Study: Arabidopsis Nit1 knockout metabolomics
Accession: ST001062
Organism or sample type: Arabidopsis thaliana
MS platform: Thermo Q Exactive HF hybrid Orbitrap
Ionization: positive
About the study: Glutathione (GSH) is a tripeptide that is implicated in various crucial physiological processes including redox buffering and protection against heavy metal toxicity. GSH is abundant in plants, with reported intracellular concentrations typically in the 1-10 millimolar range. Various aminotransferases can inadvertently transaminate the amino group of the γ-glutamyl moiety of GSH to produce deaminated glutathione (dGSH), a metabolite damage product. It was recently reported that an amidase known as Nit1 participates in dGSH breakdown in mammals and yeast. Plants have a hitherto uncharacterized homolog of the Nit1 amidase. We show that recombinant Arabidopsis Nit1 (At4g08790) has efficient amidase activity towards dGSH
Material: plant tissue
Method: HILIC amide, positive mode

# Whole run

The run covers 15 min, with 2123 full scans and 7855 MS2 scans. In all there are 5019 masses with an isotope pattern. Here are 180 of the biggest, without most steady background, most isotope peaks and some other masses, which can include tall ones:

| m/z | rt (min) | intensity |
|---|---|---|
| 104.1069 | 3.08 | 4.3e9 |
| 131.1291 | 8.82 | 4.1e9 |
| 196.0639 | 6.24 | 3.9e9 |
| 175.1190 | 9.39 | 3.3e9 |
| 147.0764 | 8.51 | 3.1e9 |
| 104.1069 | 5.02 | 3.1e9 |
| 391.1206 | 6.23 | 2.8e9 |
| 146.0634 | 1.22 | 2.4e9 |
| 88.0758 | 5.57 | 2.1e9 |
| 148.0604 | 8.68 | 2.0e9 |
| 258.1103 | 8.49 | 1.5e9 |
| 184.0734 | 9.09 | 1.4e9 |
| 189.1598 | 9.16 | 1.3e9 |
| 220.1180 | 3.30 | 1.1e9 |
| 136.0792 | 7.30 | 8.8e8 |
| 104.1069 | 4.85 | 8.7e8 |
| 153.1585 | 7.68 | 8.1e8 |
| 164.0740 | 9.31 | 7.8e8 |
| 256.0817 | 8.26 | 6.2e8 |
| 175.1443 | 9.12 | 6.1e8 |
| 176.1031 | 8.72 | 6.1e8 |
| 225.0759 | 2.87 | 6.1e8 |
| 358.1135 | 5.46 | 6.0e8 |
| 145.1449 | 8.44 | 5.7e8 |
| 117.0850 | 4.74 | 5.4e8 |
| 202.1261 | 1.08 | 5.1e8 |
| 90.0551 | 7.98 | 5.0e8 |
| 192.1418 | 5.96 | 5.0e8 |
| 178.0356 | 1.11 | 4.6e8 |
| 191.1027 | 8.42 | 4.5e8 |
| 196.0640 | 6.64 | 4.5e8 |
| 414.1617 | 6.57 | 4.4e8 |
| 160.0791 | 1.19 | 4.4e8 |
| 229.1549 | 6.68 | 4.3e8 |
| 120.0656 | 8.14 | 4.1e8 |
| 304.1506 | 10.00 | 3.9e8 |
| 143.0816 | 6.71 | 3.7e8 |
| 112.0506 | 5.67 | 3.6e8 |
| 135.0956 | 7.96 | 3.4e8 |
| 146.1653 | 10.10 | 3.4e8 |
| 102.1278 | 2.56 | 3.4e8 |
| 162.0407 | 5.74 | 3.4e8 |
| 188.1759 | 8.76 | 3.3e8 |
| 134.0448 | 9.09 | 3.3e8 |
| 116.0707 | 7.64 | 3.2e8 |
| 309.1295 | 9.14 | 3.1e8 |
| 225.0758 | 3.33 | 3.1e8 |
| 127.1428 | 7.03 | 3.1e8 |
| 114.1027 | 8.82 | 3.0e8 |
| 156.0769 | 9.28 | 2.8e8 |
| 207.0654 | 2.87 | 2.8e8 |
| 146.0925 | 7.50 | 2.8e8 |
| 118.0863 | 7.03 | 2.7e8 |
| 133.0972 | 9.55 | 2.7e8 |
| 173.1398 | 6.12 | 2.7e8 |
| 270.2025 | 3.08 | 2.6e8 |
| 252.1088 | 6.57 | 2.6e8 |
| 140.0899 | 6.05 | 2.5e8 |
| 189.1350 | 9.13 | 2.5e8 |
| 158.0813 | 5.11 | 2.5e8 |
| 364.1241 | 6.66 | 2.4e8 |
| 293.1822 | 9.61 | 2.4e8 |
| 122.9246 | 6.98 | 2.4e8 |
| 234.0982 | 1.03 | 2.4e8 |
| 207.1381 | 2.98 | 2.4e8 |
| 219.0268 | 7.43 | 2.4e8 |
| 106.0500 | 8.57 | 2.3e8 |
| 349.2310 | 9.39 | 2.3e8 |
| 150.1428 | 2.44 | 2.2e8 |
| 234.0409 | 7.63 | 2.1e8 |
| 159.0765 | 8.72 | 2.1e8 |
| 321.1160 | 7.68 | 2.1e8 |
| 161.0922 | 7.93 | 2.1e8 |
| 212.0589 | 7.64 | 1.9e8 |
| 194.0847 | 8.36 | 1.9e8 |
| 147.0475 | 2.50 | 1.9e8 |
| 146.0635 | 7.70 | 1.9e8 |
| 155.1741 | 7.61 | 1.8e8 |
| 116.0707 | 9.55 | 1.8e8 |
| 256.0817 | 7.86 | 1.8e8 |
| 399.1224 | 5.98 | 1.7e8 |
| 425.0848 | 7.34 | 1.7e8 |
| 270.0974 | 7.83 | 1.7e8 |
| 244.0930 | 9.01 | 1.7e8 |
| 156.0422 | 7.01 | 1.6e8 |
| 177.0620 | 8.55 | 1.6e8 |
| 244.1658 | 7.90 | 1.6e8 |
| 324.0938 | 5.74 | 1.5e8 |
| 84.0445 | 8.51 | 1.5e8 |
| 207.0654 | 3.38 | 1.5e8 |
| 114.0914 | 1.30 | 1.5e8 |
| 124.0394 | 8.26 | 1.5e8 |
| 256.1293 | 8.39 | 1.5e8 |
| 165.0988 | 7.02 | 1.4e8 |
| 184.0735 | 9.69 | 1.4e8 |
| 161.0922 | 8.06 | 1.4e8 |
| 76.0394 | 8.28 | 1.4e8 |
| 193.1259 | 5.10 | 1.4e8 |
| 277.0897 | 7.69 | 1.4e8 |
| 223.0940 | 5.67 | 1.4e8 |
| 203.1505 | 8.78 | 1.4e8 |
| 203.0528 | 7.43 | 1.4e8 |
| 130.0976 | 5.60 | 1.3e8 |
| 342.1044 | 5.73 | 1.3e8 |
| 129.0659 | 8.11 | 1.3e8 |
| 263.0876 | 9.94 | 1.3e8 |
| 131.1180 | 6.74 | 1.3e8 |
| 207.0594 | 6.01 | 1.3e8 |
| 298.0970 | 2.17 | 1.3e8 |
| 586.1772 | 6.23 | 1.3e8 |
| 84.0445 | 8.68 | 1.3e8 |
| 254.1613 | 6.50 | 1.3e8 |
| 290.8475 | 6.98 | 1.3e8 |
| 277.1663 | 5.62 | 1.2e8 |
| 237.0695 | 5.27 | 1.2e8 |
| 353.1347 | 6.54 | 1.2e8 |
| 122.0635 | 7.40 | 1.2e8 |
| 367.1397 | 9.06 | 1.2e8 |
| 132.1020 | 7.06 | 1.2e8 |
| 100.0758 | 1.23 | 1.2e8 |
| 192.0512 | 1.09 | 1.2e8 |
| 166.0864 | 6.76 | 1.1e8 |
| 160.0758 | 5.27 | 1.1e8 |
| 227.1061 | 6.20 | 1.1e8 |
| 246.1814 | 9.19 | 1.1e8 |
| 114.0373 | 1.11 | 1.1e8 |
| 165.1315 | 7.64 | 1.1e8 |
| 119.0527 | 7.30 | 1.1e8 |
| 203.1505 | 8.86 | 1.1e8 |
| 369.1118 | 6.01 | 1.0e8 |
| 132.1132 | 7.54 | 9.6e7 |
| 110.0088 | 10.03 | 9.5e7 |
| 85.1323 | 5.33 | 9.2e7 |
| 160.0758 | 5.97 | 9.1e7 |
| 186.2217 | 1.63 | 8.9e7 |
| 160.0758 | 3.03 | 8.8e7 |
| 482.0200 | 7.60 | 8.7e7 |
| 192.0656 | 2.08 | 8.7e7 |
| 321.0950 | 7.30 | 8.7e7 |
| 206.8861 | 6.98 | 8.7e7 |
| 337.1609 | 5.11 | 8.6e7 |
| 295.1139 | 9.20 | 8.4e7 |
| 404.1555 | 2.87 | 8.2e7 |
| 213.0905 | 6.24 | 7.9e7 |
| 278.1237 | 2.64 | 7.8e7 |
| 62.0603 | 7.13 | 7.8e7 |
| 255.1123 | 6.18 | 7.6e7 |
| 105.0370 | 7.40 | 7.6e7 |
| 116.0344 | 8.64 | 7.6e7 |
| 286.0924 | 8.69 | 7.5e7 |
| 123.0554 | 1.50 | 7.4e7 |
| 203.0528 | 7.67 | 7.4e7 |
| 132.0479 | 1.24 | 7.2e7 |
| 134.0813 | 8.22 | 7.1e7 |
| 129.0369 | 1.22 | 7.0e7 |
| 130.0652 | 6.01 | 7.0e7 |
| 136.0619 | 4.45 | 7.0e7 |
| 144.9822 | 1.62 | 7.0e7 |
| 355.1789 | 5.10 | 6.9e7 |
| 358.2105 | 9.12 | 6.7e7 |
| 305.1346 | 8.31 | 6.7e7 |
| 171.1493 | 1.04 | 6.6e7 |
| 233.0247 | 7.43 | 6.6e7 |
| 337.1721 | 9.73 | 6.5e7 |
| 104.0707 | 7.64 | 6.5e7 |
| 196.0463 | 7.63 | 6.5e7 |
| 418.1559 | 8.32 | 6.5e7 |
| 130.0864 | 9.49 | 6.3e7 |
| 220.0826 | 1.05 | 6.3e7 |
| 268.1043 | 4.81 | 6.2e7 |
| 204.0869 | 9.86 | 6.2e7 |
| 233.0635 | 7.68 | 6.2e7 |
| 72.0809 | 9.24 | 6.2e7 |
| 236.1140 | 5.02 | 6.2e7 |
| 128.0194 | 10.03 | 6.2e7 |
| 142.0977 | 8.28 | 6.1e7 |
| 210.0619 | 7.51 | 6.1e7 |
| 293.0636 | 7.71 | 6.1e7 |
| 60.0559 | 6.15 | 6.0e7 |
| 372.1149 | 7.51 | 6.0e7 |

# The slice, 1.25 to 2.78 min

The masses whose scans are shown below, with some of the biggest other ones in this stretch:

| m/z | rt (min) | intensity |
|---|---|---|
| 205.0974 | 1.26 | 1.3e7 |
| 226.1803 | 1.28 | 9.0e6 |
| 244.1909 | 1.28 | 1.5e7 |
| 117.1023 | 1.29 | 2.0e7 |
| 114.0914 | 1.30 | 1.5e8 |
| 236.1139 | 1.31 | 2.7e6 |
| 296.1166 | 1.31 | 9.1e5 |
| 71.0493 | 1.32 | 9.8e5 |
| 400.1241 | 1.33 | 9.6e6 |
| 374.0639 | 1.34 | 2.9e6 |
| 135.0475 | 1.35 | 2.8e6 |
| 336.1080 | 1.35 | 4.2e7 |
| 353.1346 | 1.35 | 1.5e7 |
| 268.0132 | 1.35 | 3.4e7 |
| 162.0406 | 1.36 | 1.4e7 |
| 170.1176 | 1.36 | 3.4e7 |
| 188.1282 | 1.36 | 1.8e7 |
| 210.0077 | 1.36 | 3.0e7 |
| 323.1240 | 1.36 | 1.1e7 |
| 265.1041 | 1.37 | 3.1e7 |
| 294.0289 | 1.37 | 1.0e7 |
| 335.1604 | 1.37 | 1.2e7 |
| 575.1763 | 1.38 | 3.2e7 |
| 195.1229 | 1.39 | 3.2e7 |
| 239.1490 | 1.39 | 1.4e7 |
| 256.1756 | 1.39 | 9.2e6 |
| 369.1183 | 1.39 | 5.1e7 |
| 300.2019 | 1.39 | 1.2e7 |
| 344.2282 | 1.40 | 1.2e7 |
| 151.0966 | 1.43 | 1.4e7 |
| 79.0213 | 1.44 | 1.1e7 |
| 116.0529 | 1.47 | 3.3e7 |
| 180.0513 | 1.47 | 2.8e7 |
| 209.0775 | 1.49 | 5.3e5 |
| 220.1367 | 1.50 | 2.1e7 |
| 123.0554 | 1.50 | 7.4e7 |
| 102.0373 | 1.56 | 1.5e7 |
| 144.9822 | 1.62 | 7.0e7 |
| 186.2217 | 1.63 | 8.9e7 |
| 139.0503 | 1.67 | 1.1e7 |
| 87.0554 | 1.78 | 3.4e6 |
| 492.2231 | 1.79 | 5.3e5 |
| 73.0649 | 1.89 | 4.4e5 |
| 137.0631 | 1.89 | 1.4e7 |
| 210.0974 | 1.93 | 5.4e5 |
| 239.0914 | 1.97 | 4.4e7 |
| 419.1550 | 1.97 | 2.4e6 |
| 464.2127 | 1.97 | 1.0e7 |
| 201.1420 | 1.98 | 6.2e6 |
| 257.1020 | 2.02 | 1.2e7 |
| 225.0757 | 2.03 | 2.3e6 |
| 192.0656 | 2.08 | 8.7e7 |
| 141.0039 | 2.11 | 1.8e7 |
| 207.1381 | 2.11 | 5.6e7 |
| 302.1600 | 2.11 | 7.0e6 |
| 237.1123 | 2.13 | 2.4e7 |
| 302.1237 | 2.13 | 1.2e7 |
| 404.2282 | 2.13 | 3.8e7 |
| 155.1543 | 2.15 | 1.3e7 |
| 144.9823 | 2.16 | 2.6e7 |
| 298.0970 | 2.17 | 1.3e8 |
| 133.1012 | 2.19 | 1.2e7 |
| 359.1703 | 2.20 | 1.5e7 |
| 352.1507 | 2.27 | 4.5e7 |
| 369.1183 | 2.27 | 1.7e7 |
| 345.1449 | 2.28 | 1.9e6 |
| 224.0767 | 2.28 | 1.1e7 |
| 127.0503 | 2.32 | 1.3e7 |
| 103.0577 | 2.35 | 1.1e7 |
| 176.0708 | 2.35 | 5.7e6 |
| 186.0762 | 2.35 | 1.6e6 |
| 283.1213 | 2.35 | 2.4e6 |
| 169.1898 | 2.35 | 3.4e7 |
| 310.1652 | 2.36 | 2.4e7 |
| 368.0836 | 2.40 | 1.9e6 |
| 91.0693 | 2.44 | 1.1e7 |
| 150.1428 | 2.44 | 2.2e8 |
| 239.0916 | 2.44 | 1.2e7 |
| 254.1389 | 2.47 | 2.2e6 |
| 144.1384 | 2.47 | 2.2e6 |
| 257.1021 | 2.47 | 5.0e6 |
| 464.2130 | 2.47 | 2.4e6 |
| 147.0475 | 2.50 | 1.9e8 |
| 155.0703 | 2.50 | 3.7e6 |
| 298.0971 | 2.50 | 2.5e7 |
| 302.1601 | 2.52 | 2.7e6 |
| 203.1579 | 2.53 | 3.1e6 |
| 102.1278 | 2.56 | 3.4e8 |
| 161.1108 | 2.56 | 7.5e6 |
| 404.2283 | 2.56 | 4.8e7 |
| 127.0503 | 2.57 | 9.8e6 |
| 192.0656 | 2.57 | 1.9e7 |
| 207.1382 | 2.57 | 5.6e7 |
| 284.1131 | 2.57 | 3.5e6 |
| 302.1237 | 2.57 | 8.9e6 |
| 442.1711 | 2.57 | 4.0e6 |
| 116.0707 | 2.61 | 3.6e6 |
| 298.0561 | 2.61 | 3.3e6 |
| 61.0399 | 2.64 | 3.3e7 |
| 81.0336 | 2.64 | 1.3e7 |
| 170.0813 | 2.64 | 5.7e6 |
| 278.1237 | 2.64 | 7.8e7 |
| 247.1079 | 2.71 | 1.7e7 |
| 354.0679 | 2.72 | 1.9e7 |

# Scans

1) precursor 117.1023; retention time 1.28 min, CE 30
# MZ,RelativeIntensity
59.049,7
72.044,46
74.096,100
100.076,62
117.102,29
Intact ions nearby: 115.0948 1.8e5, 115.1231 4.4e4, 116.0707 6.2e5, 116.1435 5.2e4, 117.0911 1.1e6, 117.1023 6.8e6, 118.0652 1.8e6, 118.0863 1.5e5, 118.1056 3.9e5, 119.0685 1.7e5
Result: [M+H]+ of C5H12N2O, probably 1,1-diethylurea, CCN(CC)C(N)=O. Estimated probability 0.75.
Peak formulas, by exact mass: m/z 117.102 C5H13N2O+ precursor; m/z 100.076 C5H10NO+ (loss of NH3); m/z 74.096 C4H12N+ (loss of HNCO); m/z 72.044 C3H6NO+ (loss of C2H7N); m/z 59.049 C3H7O+ (loss of C2H6N2)
Chance of each structure for C5H12N2O [M+H]+: 1,1-diethylurea, CCN(CC)C(N)=O 75%; something else 25%

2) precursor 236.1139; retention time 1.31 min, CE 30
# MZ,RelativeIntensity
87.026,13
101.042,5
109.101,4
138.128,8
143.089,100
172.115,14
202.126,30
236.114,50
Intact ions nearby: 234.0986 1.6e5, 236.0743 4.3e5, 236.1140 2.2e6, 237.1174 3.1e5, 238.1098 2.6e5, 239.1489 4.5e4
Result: Ion C10H22NOS2+, likely [M+H]+ of C10H21NOS2; structure open. Estimated probability 0.74.
Peak formulas, by exact mass: m/z 236.114 C10H22NOS2+ precursor; m/z 202.126 C10H20NOS+ (loss of H2S); m/z 172.115 C9H18NS+ (loss of CH4OS); m/z 143.089 C8H15S+ (loss of C2H7NOS); m/z 138.128 C9H16N+; m/z 109.101 C8H13+; m/z 101.042 C5H9S+; m/z 87.026 C4H7S+
Chance of each structure for C10H21NOS2 [M+H]+: 9-[(methylthio)nonyl]thiohydroximic acid, CSCCCCCCCCC(S)=NO 7%; C[S+]([O-])CCCCCCCCNC=S (in silico) 4%; something else 89%

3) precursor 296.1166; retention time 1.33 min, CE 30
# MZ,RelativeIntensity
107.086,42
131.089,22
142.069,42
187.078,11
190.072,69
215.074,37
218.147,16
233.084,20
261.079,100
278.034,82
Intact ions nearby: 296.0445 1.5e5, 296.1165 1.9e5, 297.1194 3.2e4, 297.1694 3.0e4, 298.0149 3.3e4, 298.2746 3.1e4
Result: Neutral losses: H2O + NH3 to 261.079. Low-mass fragments fit 107.086 C8H11+.

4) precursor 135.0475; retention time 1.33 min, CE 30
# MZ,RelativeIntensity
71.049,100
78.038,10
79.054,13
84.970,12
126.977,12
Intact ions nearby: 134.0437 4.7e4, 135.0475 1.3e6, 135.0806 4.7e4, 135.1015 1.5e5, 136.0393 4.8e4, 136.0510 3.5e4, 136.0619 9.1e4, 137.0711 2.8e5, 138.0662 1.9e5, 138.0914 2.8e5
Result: Ion C5H11O2S+, likely [M+H]+ of C5H10O2S; structure open. Estimated probability 0.75.
Peak formulas, by exact mass: m/z 71.049 C4H7O+ (loss of CH4OS)

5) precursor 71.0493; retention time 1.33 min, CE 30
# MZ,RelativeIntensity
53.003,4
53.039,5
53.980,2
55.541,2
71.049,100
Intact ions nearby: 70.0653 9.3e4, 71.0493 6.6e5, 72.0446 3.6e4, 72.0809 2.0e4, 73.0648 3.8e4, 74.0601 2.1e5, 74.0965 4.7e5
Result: Elutes with scan 4, whose fragments include this mass, so it may be a piece broken off in the ion source. Going by this scan only: Ion C4H7O+, likely [M+H]+ of C4H6O; structure open.

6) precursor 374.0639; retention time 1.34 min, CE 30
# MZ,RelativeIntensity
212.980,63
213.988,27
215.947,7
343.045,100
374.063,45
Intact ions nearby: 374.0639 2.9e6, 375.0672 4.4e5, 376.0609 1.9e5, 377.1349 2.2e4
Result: Tentatively COn1cc(CC2(O)C(=O)OC3C(O)COC32O)c2ccccc21 or a related isomer (C16H17NO7, [M+K]+). This ion alone may not settle the call. Estimated probability 0.63.
Peak formulas, by exact mass: m/z 374.063 C16H17KNO7+ precursor; m/z 343.045 C15H14KNO6+•; m/z 212.980 C6H6KO6+

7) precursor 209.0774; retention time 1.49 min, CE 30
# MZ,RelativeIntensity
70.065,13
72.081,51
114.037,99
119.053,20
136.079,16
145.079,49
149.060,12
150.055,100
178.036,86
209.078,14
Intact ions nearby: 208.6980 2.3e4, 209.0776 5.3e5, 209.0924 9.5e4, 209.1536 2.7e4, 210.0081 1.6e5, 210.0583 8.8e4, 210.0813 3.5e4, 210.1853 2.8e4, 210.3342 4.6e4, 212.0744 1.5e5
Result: Ion C7H17N2OS2+, likely [M+H]+ of C7H16N2OS2; structure open. Estimated probability 0.93. Likely class: Thioureas.
Peak formulas, by exact mass: m/z 209.078 C7H17N2OS2+ precursor; m/z 178.036 C6H12NOS2+ (loss of CH5N); m/z 145.079 C6H13N2S+ (loss of CH4OS); m/z 136.079 C5H14NOS+ (loss of C2H3NS); m/z 119.053 C5H11OS+ (loss of C2H6N2S); m/z 114.037 C5H8NS+; m/z 72.081 C4H10N+; m/z 70.065 C4H8N+

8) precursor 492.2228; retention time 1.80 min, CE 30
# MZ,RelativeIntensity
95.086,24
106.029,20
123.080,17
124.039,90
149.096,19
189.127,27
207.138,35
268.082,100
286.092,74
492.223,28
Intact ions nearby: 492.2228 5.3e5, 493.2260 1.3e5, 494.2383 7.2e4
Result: Composition C25H34NO9+; not identified further. Estimated probability 0.94.
Peak formulas, by exact mass: m/z 492.223 C25H34NO9+ precursor; m/z 286.092 C12H16NO7+; m/z 268.082 C12H14NO6+; m/z 207.138 C13H19O2+; m/z 189.127 C13H17O+; m/z 149.096 C10H13O+; m/z 124.039 C6H6NO2+; m/z 123.080 C8H11O+; m/z 106.029 C6H4NO+; m/z 95.086 C7H11+

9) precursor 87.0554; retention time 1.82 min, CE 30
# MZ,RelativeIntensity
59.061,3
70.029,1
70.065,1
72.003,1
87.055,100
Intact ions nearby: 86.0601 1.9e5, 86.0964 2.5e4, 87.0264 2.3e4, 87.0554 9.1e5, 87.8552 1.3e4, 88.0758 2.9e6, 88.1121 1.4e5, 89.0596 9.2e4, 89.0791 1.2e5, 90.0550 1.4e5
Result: Ion C3H7N2O+, likely [M+H]+ of C3H6N2O; structure open. Estimated probability 0.97.
Peak formulas, by exact mass: m/z 87.055 C3H7N2O+ precursor; m/z 70.029 C3H4NO+ (loss of NH3); m/z 59.061 C2H7N2+ (loss of CO)
Chance of each structure for C3H6N2O [M+H]+: 2-Imidazolidinone, O=C1NCCN1 29%; imidazolidin-4-one, O=C1CNCN1 4%; 2-oxopropanimidamide, CC(=O)C(=N)N 4%; something else 63%

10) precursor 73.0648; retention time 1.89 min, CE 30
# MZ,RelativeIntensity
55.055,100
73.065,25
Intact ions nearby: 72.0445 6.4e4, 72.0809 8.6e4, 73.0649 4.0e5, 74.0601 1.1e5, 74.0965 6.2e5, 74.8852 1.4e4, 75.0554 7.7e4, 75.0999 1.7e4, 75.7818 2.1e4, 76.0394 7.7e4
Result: Composition C4H9O+; not identified further. Estimated probability 1.00.
Peak formulas, by exact mass: m/z 73.065 C4H9O+ precursor; m/z 55.055 C4H7+ (loss of H2O)
Chance of each structure for C4H8O [M+H]+: 2-methylpropanal, CC(C)C=O 14%; Butanone, CCC(C)=O 14%; Butanal, CCCC=O 4%; something else 68%

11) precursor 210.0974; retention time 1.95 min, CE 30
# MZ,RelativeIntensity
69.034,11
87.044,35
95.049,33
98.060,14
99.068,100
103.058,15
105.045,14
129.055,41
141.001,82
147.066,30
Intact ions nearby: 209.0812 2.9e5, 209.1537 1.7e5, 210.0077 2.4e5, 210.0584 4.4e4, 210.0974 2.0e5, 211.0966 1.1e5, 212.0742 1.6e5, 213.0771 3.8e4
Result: Composition C7H16NO6+; not identified further. Estimated probability 0.99.
Peak formulas, by exact mass: m/z 147.066 C6H11O4+ (loss of CH5NO2); m/z 129.055 C6H9O3+; m/z 95.049 C6H7O+; m/z 87.044 C4H7O2+; m/z 69.034 C4H5O+

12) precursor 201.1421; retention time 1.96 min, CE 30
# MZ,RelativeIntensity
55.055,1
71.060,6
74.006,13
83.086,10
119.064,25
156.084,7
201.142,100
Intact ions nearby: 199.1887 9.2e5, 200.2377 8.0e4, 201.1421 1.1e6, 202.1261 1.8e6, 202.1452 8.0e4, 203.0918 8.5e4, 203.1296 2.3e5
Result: Ion C10H21N2S+, likely [M+H]+ of C10H20N2S; structure open. Estimated probability 0.98.
Peak formulas, by exact mass: m/z 201.142 C10H21N2S+ precursor; m/z 156.084 C8H14NS+ (loss of C2H7N); m/z 119.064 C4H11N2S+ (loss of C6H10); m/z 83.086 C6H11+; m/z 74.006 C2H4NS+; m/z 71.060 C3H7N2+; m/z 55.055 C4H7+
Chance of each structure for C10H20N2S [M+H]+: CSC(=NC1CCCCC1)N(C)C (in silico) 20%; something else 80%

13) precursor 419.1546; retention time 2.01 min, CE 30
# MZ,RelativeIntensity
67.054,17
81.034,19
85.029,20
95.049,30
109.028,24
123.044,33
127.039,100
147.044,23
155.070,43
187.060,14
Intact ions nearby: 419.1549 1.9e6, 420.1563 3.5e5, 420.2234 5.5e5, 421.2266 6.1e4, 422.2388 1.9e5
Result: Ion C18H27O11+, likely [M+H]+ of C18H26O11; structure open. Estimated probability 0.88.
Peak formulas, by exact mass: m/z 187.060 C8H11O5+; m/z 155.070 C8H11O3+; m/z 147.044 C9H7O2+; m/z 127.039 C6H7O3+; m/z 123.044 C7H7O2+; m/z 109.028 C6H5O2+; m/z 95.049 C6H7O+; m/z 85.029 C4H5O2+; m/z 81.034 C5H5O+; m/z 67.054 C5H7+

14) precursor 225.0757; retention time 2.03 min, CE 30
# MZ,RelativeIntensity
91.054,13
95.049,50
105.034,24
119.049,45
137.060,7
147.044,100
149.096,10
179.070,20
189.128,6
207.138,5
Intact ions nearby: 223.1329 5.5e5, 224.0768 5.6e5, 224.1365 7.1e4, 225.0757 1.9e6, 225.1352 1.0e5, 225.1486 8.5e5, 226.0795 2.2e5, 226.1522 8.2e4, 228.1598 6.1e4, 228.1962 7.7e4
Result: Ion C11H13O5+, likely [M+H]+ of C11H12O5; structure open. Estimated probability 0.80.
Peak formulas, by exact mass: m/z 179.070 C10H11O3+ (loss of CH2O2); m/z 147.044 C9H7O2+ (loss of C2H6O3); m/z 137.060 C8H9O2+ (loss of C3H4O3); m/z 119.049 C8H7O+; m/z 105.034 C7H5O+; m/z 95.049 C6H7O+; m/z 91.054 C7H7+

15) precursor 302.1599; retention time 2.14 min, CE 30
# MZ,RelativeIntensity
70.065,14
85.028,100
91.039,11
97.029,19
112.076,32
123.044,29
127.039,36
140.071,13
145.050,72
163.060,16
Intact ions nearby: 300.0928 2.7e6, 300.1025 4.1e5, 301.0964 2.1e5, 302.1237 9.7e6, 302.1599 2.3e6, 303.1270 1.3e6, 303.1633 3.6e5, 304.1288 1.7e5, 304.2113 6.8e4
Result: Composition C14H24NO6+; not identified further. Estimated probability 1.00. Likely class: Organooxygen compounds.
Peak formulas, by exact mass: m/z 163.060 C6H11O5+; m/z 145.050 C6H9O4+; m/z 127.039 C6H7O3+; m/z 123.044 C7H7O2+; m/z 97.029 C5H5O2+; m/z 91.039 C3H7O3+; m/z 85.028 C4H5O2+

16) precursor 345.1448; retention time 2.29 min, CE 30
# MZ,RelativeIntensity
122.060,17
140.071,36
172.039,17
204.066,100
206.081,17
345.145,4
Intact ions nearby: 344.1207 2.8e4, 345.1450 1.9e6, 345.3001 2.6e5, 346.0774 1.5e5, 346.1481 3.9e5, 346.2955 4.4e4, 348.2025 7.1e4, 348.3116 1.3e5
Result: Candidate ion formulas, none certain: C18H21N2O5+, score 0.88. If right, neutral C18H20N2O5, [M+H]+. If C18H21N2O5+: fragment formulas: 206.081 C11H12NO3+, 204.066 C11H10NO3+, 172.039 C10H6NO2+, 140.071 C7H10NO2+, 122.060 C7H8NO+.

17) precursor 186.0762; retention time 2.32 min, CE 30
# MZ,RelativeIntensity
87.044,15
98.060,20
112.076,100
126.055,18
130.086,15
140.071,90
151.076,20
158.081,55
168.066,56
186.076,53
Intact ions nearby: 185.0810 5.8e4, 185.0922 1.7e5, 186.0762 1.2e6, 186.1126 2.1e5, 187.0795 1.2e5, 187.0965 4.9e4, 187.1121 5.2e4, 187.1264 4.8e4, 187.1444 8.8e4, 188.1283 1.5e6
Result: Composition C8H12NO4+; not identified further. Estimated probability 0.99.
Peak formulas, by exact mass: m/z 186.076 C8H12NO4+ precursor; m/z 168.066 C8H10NO3+ (loss of H2O); m/z 158.081 C7H12NO3+ (loss of CO); m/z 140.071 C7H10NO2+ (loss of CH2O2); m/z 130.086 C6H12NO2+ (loss of C2O2); m/z 126.055 C6H8NO2+ (loss of C2H4O2); m/z 112.076 C6H10NO+ (loss of C2H2O3); m/z 98.060 C5H8NO+ (loss of C3H4O3); m/z 87.044 C4H7O2+ (loss of C4H5NO2)

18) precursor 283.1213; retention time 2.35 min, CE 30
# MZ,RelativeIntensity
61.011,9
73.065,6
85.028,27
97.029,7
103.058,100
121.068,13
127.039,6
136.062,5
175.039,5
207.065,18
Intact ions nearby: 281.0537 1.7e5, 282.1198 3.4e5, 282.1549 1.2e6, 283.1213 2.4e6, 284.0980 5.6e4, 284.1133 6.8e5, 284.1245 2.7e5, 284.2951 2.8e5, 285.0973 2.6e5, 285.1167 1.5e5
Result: Ion C11H23O6S+, likely [M+H]+ of C11H22O6S; structure open. Estimated probability 0.99.
Peak formulas, by exact mass: m/z 127.039 C6H7O3+; m/z 121.068 C5H13OS+; m/z 103.058 C5H11S+; m/z 97.029 C5H5O2+; m/z 85.028 C4H5O2+; m/z 73.065 C4H9O+; m/z 61.011 C2H5S+
Chance of each structure for C11H22O6S [M+H]+: CSCCCCOC1OC(CO)C(O)C(O)C1O (in silico) 12%; something else 88%

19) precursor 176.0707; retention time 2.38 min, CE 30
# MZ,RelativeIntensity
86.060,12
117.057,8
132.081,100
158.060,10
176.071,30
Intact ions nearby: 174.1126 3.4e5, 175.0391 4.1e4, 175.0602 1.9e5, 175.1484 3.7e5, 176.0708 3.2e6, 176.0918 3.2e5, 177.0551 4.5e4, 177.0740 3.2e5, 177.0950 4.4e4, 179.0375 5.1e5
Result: Composition C10H10NO2+; not identified further. Estimated probability 1.00. Likely class: Indoles and derivatives.
Peak formulas, by exact mass: m/z 176.071 C10H10NO2+ precursor; m/z 158.060 C10H8NO+ (loss of H2O); m/z 132.081 C9H10N+ (loss of CO2)

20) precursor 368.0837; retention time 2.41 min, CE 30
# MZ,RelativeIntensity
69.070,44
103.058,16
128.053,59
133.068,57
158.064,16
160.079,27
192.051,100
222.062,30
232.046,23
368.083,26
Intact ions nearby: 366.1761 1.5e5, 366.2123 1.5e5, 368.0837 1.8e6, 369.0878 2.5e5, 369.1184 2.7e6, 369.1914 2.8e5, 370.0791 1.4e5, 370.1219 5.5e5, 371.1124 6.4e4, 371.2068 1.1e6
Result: Ion formula probably C13H22NO7S2+. Estimated probability 0.81.
Peak formulas, by exact mass: m/z 368.083 C13H22NO7S2+ precursor; m/z 232.046 C9H14NO2S2+; m/z 192.051 C7H14NOS2+; m/z 160.079 C7H14NOS+; m/z 158.064 C7H12NOS+; m/z 133.068 C6H13OS+; m/z 128.053 C6H10NS+; m/z 103.058 C5H11S+; m/z 69.070 C5H9+

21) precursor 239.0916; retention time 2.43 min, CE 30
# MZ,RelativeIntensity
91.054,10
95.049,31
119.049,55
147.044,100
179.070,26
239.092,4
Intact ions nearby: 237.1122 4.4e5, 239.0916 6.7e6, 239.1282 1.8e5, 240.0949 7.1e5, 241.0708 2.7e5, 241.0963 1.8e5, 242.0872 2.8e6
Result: Composition C12H15O5+; not identified further. Estimated probability 1.00.
Peak formulas, by exact mass: m/z 239.092 C12H15O5+ precursor; m/z 179.070 C10H11O3+ (loss of C2H4O2); m/z 147.044 C9H7O2+ (loss of C3H8O3); m/z 119.049 C8H7O+; m/z 95.049 C6H7O+; m/z 91.054 C7H7+

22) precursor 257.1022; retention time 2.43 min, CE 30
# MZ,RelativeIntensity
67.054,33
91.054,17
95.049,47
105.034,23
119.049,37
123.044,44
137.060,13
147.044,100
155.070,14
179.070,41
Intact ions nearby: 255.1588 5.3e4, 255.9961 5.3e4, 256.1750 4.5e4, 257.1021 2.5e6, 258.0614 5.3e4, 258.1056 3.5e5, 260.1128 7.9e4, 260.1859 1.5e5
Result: Composition C12H17O6+; not identified further. Estimated probability 1.00.
Peak formulas, by exact mass: m/z 179.070 C10H11O3+ (loss of C2H6O3); m/z 155.070 C8H11O3+; m/z 147.044 C9H7O2+; m/z 137.060 C8H9O2+; m/z 123.044 C7H7O2+; m/z 119.049 C8H7O+; m/z 105.034 C7H5O+; m/z 95.049 C6H7O+; m/z 91.054 C7H7+; m/z 67.054 C5H7+
Chance of each structure for C12H16O6 [M+H]+: C=C(OC1CC(C(=O)OC)=CCC1O)C(=O)OC 14%; COC(=O)C1=CC2OC(C)(C(=O)OC)OC2CC1 9%; something else 77%

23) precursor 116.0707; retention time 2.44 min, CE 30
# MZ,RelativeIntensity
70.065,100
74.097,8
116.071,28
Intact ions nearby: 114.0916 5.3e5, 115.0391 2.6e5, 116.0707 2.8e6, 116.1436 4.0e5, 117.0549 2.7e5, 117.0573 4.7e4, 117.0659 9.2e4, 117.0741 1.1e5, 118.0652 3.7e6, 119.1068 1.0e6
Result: Composition C5H10NO2+; not identified further. May be an in-source fragment. Estimated probability 1.00.
Peak formulas, by exact mass: m/z 116.071 C5H10NO2+ precursor; m/z 70.065 C4H8N+ (loss of CH2O2)

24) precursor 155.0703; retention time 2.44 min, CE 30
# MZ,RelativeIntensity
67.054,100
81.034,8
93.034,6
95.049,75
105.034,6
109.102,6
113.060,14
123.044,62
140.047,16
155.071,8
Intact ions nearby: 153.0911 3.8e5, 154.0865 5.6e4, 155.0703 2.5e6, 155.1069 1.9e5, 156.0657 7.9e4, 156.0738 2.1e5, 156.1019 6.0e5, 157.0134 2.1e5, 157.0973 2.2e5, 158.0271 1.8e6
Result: Elutes with scan 22, which has this ion among its fragments, so it may be a piece formed before the scan. Without that clue: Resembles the [M+H-H2O]+ spectrum of Vanylglycol (COc1cc(C(O)CO)ccc1O, m/z 167.0703); the precursor differs by -C. Ion formula C8H11O3+. Treat the relationship as a lead only.
Peak formulas, by exact mass: m/z 155.071 C8H11O3+ precursor; m/z 123.044 C7H7O2+ (loss of CH4O); m/z 113.060 C6H9O2+ (loss of C2H2O); m/z 95.049 C6H7O+ (loss of C2H4O2); m/z 93.034 C6H5O+ (loss of C2H6O2); m/z 81.034 C5H5O+ (loss of C3H6O2); m/z 67.054 C5H7+ (loss of C3H4O3)

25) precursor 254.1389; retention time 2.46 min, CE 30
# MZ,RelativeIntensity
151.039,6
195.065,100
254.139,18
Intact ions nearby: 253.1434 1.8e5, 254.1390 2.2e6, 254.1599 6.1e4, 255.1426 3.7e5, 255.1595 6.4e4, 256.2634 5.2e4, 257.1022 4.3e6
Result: Ion C13H20NO4+, likely [M]+ of C13H20NO4; structure open. Estimated probability 0.97.
Peak formulas, by exact mass: m/z 254.139 C13H20NO4+ precursor; m/z 195.065 C10H11O4+ (loss of C3H9N); m/z 151.039 C8H7O3+
Chance of each structure for C13H20NO4 [M]+: 2-(4-hydroxy-3-methoxybenzoyl)oxyethyl-trimethylazanium, COc1cc(C(=O)OCC[N+](C)(C)C)ccc1O (in silico) 15%; something else 85%

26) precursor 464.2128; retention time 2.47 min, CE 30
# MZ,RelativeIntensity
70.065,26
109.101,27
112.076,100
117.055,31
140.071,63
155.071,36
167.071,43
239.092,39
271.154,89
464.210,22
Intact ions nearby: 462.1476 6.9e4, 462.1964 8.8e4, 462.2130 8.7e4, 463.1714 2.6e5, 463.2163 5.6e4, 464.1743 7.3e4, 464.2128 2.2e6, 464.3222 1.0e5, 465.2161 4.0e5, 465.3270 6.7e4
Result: Ion formula probably C20H34NO11+. Estimated probability 0.66.
Peak formulas, by exact mass: m/z 464.210 C20H34NO11+ precursor; m/z 271.154 C14H23O5+; m/z 239.092 C12H15O5+; m/z 167.071 C9H11O3+; m/z 155.071 C8H11O3+; m/z 117.055 C5H9O3+; m/z 109.101 C8H13+

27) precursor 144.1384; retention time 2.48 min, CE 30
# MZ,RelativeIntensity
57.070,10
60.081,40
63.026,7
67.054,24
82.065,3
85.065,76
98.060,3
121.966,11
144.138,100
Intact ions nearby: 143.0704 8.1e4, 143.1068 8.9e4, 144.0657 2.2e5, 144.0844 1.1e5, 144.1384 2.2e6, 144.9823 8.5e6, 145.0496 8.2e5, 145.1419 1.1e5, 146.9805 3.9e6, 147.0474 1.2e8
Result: Composition C8H18NO+; not identified further. Estimated probability 1.00.
Peak formulas, by exact mass: m/z 144.138 C8H18NO+ precursor; m/z 85.065 C5H9O+ (loss of C3H9N); m/z 82.065 C5H8N+; m/z 67.054 C5H7+; m/z 60.081 C3H10N+ (loss of C5H8O); m/z 57.070 C4H9+ (loss of C4H9NO)
Chance of each structure for C8H18NO [M]+: trimethyl(5-oxopentyl)azanium, C[N+](C)(C)CCCCC=O 10%; N,N,N-trimethyl-N-(4-oxopentyl)ammonium, CC(=O)CCC[N+](C)(C)C 6%; CC(CC=O)C[N+](C)(C)C (in silico) 3%; something else 81%

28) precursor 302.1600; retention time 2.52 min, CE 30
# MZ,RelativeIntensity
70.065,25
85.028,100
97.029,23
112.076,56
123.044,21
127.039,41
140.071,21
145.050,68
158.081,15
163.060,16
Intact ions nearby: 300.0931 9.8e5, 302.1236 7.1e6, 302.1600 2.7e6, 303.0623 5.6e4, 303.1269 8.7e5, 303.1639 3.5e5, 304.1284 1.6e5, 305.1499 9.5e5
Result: Composition C14H24NO6+; not identified further. Estimated probability 1.00. Likely class: Organooxygen compounds.
Peak formulas, by exact mass: m/z 163.060 C6H11O5+; m/z 158.081 C7H12NO3+; m/z 145.050 C6H9O4+; m/z 127.039 C6H7O3+; m/z 123.044 C7H7O2+; m/z 97.029 C5H5O2+; m/z 85.028 C4H5O2+

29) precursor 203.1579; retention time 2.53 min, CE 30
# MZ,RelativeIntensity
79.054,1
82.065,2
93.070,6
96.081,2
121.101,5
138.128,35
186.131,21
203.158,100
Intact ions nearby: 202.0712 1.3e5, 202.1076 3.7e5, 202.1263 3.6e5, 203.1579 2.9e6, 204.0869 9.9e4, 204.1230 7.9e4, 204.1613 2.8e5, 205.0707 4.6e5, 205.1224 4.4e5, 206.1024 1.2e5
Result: Composition C10H23N2S+; not identified further. Estimated probability 0.99.
Peak formulas, by exact mass: m/z 203.158 C10H23N2S+ precursor; m/z 186.131 C10H20NS+ (loss of NH3); m/z 138.128 C9H16N+; m/z 96.081 C6H10N+; m/z 93.070 C7H9+; m/z 82.065 C5H8N+; m/z 79.054 C6H7+

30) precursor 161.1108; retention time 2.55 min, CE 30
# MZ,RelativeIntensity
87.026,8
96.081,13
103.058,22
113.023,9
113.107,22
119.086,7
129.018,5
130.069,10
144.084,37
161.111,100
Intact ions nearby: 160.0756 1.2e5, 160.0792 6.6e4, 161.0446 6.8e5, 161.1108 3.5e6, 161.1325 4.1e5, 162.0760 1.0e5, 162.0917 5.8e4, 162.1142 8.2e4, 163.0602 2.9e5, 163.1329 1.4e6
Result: Ion C7H17N2S+, likely [M+H]+ of C7H16N2S; structure open. Estimated probability 0.99.
Peak formulas, by exact mass: m/z 161.111 C7H17N2S+ precursor; m/z 144.084 C7H14NS+ (loss of NH3); m/z 130.069 C6H12NS+ (loss of CH5N); m/z 113.107 C6H13N2+ (loss of CH4S); m/z 103.058 C5H11S+ (loss of C2H6N2); m/z 96.081 C6H10N+; m/z 87.026 C4H7S+ (loss of C3H10N2)

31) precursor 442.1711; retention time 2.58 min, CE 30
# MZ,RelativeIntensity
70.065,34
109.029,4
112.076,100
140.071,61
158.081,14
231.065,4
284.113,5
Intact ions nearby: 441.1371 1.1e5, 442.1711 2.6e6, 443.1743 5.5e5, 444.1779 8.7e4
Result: Composition C20H28NO10+; not identified further. Estimated probability 0.96. Likely class: Carboxylic acids and derivatives.
Peak formulas, by exact mass: m/z 284.113 C13H18NO6+; m/z 231.065 C13H11O4+; m/z 158.081 C7H12NO3+; m/z 140.071 C7H10NO2+; m/z 112.076 C6H10NO+; m/z 109.029 C6H5O2+; m/z 70.065 C4H8N+

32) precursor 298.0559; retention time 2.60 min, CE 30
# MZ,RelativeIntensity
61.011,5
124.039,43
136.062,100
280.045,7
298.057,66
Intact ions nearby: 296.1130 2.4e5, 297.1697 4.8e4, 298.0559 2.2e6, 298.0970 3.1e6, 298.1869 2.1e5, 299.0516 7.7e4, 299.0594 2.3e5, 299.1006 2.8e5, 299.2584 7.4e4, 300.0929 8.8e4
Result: Low-mass fragments fit 136.062 C5H6N5+, 124.039 C6H6NO2+. Often a marker: 136.062 (protonated adenine); isomers are possible. The spectrum may be mixed.

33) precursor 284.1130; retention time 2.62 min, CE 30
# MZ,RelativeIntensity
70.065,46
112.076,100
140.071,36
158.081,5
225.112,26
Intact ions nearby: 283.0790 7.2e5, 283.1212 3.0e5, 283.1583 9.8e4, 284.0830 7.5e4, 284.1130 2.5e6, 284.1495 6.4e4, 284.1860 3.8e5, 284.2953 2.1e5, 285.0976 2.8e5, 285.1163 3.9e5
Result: Composition C13H18NO6+; not identified further. Estimated probability 0.98. Likely class: Carboxylic acids and derivatives.
Peak formulas, by exact mass: m/z 225.112 C12H17O4+ (loss of CHNO2); m/z 158.081 C7H12NO3+; m/z 140.071 C7H10NO2+; m/z 112.076 C6H10NO+; m/z 70.065 C4H8N+

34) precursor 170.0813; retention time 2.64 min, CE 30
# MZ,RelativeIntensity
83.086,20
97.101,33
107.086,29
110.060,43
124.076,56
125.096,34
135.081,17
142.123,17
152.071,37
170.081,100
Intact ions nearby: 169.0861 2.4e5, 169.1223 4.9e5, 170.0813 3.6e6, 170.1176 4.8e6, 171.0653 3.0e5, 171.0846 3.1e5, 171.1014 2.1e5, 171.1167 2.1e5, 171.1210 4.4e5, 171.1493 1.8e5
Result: Composition C8H12NO3+; not identified further. Estimated probability 0.99.
Peak formulas, by exact mass: m/z 170.081 C8H12NO3+ precursor; m/z 152.071 C8H10NO2+ (loss of H2O); m/z 124.076 C7H10NO+ (loss of CH2O2); m/z 110.060 C6H8NO+ (loss of C2H4O2); m/z 83.086 C6H11+ (loss of C2HNO3)

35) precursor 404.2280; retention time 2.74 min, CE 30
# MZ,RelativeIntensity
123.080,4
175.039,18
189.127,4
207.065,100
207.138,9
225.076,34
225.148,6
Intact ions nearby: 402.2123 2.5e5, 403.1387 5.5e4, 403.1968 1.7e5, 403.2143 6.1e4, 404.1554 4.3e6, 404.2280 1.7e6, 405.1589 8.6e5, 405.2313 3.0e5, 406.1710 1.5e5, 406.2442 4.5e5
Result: Ion C19H34NO8+, likely [M+NH4]+ of C19H30O8; structure open. Estimated probability 0.89. The spectrum may be mixed.
Peak formulas, by exact mass: m/z 225.148 C13H21O3+; m/z 207.138 C13H19O2+; m/z 207.065 C11H11O4+; m/z 189.127 C13H17O+; m/z 175.039 C10H7O3+; m/z 123.080 C8H11O+

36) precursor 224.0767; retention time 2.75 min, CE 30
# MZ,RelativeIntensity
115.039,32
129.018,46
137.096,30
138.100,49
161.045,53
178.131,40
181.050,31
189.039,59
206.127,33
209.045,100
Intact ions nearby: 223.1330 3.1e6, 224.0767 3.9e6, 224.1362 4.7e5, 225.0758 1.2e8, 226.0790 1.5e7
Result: Neutral losses: H2O + NH3 to 189.039. Low-mass fragments fit 161.045 C6H9O5+, 115.039 C5H7O3+.

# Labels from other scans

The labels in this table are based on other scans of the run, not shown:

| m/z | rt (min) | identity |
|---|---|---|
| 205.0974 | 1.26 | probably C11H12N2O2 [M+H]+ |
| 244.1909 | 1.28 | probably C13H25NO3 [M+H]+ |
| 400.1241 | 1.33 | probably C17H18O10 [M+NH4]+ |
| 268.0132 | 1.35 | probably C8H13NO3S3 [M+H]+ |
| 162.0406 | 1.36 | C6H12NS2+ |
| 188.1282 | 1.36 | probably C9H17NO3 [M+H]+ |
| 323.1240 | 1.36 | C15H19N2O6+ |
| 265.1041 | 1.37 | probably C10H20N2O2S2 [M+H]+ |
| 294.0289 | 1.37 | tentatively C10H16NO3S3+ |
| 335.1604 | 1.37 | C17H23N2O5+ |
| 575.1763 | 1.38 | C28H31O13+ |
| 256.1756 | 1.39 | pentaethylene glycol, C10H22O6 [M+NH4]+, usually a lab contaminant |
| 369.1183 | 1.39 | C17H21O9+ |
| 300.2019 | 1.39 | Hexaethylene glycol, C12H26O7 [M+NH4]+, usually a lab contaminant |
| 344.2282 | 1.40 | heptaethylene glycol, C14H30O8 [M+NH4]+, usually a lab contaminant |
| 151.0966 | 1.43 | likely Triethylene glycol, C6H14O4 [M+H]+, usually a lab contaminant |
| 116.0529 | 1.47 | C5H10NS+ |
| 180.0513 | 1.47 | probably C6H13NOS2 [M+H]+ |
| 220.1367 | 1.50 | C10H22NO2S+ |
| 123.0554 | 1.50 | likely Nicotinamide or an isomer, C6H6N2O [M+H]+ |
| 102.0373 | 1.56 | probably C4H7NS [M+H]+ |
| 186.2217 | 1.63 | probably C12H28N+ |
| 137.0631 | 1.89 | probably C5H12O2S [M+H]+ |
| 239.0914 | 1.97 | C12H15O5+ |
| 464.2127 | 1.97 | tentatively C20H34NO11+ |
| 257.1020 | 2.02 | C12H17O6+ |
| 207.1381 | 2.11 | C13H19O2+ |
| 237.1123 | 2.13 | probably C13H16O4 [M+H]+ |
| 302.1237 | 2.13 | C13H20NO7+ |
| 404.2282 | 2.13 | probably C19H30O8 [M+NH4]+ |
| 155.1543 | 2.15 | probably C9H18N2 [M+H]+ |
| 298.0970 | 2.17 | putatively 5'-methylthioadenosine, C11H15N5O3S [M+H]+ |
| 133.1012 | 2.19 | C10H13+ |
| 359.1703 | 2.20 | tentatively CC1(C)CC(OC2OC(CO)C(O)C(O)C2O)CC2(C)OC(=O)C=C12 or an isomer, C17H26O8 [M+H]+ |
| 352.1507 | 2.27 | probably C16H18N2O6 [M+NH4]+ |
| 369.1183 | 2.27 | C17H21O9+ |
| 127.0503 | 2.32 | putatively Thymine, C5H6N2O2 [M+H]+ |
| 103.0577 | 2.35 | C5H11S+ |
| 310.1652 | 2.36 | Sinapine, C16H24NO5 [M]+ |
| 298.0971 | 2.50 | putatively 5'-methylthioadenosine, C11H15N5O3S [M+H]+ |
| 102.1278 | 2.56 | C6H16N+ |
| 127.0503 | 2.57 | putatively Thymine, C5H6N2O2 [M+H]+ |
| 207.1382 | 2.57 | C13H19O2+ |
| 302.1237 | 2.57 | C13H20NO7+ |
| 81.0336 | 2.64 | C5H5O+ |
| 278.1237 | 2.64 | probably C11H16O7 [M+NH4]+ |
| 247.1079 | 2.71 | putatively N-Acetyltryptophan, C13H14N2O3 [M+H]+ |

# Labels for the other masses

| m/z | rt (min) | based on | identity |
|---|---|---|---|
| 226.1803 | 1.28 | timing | probably [M+H-H2O]+ of the molecule that gives 244.1909 (C13H25NO3) |
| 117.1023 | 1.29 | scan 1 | likely 1,1-diethylurea, C5H12N2O [M+H]+, usually a lab contaminant |
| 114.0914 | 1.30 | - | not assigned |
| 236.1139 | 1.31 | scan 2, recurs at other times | probably C10H21NOS2 [M+H]+ (perhaps background, or a peak's tail) |
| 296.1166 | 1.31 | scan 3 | not assigned |
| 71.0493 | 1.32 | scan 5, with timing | C4H7O+, probably an in-source fragment of the molecule that gives 135.0475 (C5H10O2S) |
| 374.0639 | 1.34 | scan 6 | tentatively COn1cc(CC2(O)C(=O)OC3C(O)COC32O)c2ccccc21 or an isomer, C16H17NO7 [M+K]+ |
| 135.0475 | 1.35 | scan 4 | probably C5H10O2S [M+H]+ |
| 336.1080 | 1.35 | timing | probably [M+H]+ of the molecule that gives 374.0639 (tentatively COn1cc(CC2(O)C(=O)OC3C(O)COC32O)c2ccccc21 or an isomer) |
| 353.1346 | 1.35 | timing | probably [M+NH4]+ of the molecule that gives 374.0639 (tentatively COn1cc(CC2(O)C(=O)OC3C(O)COC32O)c2ccccc21 or an isomer) |
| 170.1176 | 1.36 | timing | probably [M+H-H2O]+ of the molecule that gives 188.1282 (C9H17NO3) |
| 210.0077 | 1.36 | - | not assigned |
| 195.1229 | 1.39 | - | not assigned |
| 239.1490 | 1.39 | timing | probably [M+H]+ of the molecule that gives 256.1756 (pentaethylene glycol), usually a lab contaminant |
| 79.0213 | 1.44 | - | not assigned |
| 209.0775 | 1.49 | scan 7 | probably C7H16N2OS2 [M+H]+ |
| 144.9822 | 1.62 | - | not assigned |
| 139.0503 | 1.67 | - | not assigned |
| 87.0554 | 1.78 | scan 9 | probably C3H6N2O [M+H]+ |
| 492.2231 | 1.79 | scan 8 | C25H34NO9+ |
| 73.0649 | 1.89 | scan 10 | C4H9O+ |
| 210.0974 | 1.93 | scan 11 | C7H16NO6+ |
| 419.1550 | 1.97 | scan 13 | probably C18H26O11 [M+H]+ |
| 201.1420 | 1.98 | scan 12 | probably C10H20N2S [M+H]+ |
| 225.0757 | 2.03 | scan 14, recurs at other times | probably C11H12O5 [M+H]+ (perhaps background, or a peak's tail) |
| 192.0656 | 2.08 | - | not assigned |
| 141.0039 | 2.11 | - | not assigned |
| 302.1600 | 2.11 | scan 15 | C14H24NO6+ |
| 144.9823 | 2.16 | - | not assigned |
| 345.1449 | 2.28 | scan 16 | not assigned |
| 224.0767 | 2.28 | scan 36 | not assigned |
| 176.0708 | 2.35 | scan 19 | C10H10NO2+ |
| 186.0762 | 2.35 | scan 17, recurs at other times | C8H12NO4+ (perhaps background, or a peak's tail) |
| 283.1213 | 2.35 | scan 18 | probably C11H22O6S [M+H]+ |
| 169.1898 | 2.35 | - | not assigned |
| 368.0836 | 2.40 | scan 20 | tentatively C13H22NO7S2+ |
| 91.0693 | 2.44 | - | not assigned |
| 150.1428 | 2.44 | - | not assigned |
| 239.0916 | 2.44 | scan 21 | C12H15O5+ |
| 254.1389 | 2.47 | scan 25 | probably C13H20NO4 [M]+ |
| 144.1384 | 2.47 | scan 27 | C8H18NO+ |
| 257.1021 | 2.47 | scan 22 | C12H17O6+ |
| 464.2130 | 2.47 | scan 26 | tentatively C20H34NO11+ |
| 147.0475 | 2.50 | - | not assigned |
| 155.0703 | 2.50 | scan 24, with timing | C8H11O3+, probably an in-source fragment of the molecule that gives 257.1021 (C12H17O6+) |
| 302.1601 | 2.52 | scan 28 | C14H24NO6+ |
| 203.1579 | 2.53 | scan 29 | C10H23N2S+ |
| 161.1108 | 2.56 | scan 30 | probably C7H16N2S [M+H]+ |
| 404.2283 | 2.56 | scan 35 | probably C19H30O8 [M+NH4]+ (the spectrum may be mixed) |
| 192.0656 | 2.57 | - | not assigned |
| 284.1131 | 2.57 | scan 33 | C13H18NO6+ |
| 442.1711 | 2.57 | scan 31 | C20H28NO10+ |
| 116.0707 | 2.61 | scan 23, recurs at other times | C5H10NO2+ (perhaps background, or a peak's tail) |
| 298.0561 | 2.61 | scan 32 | not assigned |
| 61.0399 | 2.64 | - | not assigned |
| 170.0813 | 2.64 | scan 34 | C8H12NO3+ |
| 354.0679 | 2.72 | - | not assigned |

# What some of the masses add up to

- At 1.28 min, 2 masses probably come from one molecule, C13H25NO3: 244.1909 [M+H]+ and 226.1803 [M+H-H2O]+.
- At 1.34 min, 3 masses probably come from one molecule, tentatively COn1cc(CC2(O)C(=O)OC3C(O)COC32O)c2ccccc21 or an isomer (C16H17NO7): 374.0639 [M+K]+, 336.1080 [M+H]+ and 353.1346 [M+NH4]+.
- At 1.35 min, 2 masses probably come from one molecule, C5H10O2S: 135.0475 [M+H]+ and 71.0493 fragment.
- At 1.36 min, 2 masses probably come from one molecule, C9H17NO3: 188.1282 [M+H]+ and 170.1176 [M+H-H2O]+.
- At 1.39 min, 2 masses probably come from one molecule, pentaethylene glycol (C10H22O6), usually a lab contaminant: 256.1756 [M+NH4]+ and 239.1490 [M+H]+.